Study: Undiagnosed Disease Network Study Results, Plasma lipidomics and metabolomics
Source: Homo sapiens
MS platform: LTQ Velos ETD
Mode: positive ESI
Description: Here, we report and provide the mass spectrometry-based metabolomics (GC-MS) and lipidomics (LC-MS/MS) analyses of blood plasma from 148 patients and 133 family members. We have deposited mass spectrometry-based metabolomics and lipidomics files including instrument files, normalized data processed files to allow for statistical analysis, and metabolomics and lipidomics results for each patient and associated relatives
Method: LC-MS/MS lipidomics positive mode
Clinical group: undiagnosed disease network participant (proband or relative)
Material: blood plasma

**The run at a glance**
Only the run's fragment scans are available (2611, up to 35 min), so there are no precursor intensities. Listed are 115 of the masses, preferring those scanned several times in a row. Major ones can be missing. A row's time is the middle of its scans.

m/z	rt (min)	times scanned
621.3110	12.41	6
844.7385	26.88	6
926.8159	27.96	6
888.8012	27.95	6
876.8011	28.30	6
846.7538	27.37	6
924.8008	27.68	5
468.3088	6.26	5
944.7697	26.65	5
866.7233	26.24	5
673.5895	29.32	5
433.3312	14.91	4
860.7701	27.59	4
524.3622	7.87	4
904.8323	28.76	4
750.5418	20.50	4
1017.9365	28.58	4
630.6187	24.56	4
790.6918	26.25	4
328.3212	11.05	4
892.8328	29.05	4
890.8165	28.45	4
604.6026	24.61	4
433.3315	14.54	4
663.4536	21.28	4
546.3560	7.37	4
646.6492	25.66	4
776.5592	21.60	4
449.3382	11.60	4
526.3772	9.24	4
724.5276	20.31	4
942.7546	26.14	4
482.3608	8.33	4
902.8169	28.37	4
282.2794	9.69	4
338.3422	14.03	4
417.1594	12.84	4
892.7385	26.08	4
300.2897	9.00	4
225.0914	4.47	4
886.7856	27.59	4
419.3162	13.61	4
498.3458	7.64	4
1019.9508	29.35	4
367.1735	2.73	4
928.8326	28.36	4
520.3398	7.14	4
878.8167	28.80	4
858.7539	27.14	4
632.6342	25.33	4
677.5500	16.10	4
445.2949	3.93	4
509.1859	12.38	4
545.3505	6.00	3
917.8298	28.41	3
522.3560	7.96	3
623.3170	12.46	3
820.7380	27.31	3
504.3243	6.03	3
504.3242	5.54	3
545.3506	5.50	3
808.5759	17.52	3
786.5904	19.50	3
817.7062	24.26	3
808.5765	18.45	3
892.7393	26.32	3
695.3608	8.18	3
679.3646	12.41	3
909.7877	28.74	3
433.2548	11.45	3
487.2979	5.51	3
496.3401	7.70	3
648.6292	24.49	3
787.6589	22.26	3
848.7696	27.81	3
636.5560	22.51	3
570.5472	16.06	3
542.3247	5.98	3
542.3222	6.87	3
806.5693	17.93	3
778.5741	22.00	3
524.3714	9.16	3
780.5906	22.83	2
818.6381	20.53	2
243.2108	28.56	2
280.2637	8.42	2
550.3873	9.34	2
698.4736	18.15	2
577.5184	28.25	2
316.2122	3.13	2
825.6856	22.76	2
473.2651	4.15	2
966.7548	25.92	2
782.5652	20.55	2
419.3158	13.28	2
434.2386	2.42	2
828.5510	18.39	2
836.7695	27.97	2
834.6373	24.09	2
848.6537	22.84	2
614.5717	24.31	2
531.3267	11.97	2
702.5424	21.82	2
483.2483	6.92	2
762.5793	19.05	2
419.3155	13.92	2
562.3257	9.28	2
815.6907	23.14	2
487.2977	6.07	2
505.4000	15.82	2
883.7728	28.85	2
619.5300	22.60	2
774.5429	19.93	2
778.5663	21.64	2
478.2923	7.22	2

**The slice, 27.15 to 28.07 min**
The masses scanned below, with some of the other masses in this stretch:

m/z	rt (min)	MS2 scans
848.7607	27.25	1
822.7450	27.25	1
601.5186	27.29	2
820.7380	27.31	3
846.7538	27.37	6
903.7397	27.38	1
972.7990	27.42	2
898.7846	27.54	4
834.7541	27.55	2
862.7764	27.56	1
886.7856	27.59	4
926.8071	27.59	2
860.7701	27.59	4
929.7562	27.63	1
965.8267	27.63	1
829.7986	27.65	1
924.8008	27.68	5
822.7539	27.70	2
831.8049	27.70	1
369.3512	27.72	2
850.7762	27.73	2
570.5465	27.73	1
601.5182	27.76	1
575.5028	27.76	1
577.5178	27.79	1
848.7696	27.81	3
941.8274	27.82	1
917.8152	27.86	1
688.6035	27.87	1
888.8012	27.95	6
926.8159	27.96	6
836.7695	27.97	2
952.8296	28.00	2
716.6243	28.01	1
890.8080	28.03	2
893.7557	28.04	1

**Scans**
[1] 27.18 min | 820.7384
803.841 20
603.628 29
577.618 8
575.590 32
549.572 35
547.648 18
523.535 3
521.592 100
Ion formula probably C51H98NO6+. This scan alone may not settle the call.

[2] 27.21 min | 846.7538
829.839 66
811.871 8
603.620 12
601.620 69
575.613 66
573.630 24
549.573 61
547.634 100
The ion is C53H100NO6+. This scan alone may not settle the call.

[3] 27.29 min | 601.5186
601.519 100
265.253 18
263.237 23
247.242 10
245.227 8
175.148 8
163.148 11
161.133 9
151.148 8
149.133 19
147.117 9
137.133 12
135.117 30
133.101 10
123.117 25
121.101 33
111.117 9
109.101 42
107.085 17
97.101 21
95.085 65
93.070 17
Ion formula probably C39H69O4+. (p = 0.85).
Peak assignments:
  93.070 = C7H9+
  95.085 = C7H11+
  97.101 = C7H13+
  107.085 = C8H11+
  109.101 = C8H13+
  111.117 = C8H15+
  121.101 = C9H13+
  123.117 = C9H15+
  133.101 = C10H13+
  135.117 = C10H15+
  137.133 = C10H17+
  147.117 = C11H15+
  149.133 = C11H17+
  151.148 = C11H19+
  161.133 = C12H17+
  163.148 = C12H19+
  175.148 = C13H19+
  245.227 = C18H29+
  247.242 = C18H31+
  263.237 = C18H31O+
  265.253 = C18H33O+
  601.519 = C39H69O4+ precursor

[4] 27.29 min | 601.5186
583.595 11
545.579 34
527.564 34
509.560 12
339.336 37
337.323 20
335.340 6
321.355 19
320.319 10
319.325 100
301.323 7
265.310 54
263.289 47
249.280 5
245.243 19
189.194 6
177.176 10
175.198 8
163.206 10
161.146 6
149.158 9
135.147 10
Ion formula probably C39H69O4+. This scan alone may not settle the call.

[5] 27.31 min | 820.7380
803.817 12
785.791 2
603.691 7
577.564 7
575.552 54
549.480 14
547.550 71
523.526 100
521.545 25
The ion is C51H98NO6+. This scan alone may not settle the call.

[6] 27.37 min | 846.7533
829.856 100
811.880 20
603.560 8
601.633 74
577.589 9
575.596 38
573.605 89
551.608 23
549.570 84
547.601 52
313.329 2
The ion is C53H100NO6+. This scan alone may not settle the call.

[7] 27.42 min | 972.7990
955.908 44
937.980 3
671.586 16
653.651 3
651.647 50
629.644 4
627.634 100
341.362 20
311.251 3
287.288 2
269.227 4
The ion is C63H106NO6+. (p = 0.97). Class: Glycerolipids. This scan alone may not settle the call.
Peak assignments:
  627.634 = C43H81NO+•
  651.647 = C46H83O+
  671.586 = C43H77NO4+•

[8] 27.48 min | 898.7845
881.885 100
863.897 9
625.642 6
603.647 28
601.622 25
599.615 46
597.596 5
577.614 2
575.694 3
Ion formula probably C57H104NO6+. This scan alone may not settle the call. Much of the strong signal is not assigned to this ion.

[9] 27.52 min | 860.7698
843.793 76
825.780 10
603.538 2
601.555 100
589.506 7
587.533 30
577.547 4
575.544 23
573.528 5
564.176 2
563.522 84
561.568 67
The ion is C54H102NO6+. This scan alone may not settle the call.

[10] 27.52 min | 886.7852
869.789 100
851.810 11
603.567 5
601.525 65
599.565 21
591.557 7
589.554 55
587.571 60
Ion formula probably C56H104NO6+.

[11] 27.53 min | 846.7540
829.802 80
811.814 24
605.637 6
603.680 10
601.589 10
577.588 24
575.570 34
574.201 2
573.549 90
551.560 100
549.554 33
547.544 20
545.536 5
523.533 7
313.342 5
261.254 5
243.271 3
The ion is C53H100NO6+. This scan alone may not settle the call.

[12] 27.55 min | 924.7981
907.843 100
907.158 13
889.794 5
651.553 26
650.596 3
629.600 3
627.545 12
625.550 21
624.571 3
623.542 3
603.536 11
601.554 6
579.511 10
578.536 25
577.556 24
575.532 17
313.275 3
The ion is C59H106NO6+. This scan alone may not settle the call.

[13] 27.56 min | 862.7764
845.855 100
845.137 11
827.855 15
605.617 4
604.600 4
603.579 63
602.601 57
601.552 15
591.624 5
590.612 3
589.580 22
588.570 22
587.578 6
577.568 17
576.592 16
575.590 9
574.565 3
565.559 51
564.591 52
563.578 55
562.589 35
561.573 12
Ion formula probably C54H102NO6+. The selected precursor is its M+2 isotope peak.

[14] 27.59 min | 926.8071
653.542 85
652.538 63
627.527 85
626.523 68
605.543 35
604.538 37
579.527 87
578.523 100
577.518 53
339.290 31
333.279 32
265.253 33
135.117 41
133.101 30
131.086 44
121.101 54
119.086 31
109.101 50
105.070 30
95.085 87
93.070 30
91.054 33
The ion is C59H106NO6+. (p = 0.97) Class: Glycerolipids. The selected precursor is its M+2 isotope peak.

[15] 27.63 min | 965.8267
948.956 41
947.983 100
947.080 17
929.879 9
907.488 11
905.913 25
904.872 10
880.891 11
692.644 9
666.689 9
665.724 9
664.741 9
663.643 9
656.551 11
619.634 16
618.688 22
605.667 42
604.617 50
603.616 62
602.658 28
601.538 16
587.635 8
Ion formula probably C61H109N2O6+. This ion alone may not settle the call.

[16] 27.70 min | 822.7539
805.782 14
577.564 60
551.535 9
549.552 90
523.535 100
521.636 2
The ion is C51H100NO6+. This scan alone may not settle the call.

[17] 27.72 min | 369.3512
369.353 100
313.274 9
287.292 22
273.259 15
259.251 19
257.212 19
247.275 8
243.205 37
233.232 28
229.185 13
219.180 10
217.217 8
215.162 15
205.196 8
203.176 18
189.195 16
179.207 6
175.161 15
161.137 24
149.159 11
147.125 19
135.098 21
Ion formula probably C27H45+. This scan alone may not settle the call. Much of the strong signal is not assigned to this ion.

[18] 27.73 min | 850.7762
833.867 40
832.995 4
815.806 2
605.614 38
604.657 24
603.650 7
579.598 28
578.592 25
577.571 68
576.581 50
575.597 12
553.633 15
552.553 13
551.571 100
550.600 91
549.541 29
Ion formula probably C53H102NO6+. The selected precursor is its M+2 isotope peak.

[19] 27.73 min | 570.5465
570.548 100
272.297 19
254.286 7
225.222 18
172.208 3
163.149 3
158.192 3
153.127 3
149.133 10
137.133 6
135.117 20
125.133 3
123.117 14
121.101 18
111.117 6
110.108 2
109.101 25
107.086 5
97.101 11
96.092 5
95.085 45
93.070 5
Tentative formulas, best first: C35H72NO4+, score 0.81. If C35H72NO4+: peaks explained: 225.222 C15H29O+, 163.149 C12H19+, 153.127 C10H17O+, 149.133 C11H17+, 137.133 C10H17+, 135.117 C10H15+, 125.133 C9H17+, 123.117 C9H15+, 121.101 C9H13+, 111.117 C8H15+, 109.101 C8H13+, 107.086 C8H11+, 97.101 C7H13+, 95.085 C7H11+, 93.070 C7H9+.

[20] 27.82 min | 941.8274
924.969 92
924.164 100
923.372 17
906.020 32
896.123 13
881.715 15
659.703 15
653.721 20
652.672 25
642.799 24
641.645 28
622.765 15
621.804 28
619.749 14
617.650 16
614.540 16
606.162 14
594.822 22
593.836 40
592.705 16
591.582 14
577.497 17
The ion is C59H109N2O6+. This ion alone may not settle the call.

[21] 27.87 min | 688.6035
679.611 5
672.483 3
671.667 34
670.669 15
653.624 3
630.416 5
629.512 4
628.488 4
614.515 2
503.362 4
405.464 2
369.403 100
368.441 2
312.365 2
Ion formula probably C47H78NO2+. This scan alone may not settle the call. Much of the strong signal is not assigned to this ion.

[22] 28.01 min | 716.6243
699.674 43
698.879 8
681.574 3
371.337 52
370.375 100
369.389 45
Ion formula probably C49H80NO2+. The selected precursor is its M+2 isotope peak.

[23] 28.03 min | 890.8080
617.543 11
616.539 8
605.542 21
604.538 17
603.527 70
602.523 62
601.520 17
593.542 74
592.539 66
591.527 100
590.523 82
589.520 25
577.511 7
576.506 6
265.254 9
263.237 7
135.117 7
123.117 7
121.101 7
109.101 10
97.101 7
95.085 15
Ion formula probably C56H106NO6+. The selected precursor is its M+2 isotope peak.

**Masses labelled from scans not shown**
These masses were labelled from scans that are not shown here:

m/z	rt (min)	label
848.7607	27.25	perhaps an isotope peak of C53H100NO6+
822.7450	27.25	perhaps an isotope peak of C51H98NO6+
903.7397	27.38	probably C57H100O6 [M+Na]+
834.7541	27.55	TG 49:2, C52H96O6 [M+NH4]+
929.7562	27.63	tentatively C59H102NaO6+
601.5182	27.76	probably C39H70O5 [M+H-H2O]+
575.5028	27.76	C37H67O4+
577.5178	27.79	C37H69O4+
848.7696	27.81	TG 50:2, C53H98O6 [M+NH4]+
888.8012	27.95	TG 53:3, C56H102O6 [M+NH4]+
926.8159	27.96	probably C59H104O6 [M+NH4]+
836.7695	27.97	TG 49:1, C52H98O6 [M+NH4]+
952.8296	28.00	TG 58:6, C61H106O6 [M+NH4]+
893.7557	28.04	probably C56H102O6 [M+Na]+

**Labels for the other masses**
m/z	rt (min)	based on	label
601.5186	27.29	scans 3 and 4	tentatively C39H69O4+
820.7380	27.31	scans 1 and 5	tentatively C51H98NO6+
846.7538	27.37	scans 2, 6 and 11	probably C53H100NO6+
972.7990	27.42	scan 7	probably C63H106NO6+
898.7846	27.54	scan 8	tentatively C57H104NO6+ (the spectrum may be mixed)
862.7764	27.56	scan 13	perhaps an isotope peak of C54H102NO6+
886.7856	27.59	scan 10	tentatively C56H104NO6+
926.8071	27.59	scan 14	perhaps an isotope peak of C59H106NO6+
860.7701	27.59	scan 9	probably C54H102NO6+
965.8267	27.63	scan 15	tentatively C61H109N2O6+
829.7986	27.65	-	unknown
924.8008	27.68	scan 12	probably C59H106NO6+
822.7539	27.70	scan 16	probably C51H100NO6+
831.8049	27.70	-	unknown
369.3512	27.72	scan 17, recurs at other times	tentatively C27H45+ (the spectrum may be mixed) (perhaps background, or a peak's tail)
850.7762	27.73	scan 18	perhaps an isotope peak of C53H102NO6+
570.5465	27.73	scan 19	unknown
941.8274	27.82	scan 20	probably C59H109N2O6+
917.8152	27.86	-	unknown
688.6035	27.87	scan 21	tentatively C47H78NO2+ (the spectrum may be mixed)
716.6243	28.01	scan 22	perhaps an isotope peak of C49H80NO2+
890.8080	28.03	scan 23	perhaps an isotope peak of C56H106NO6+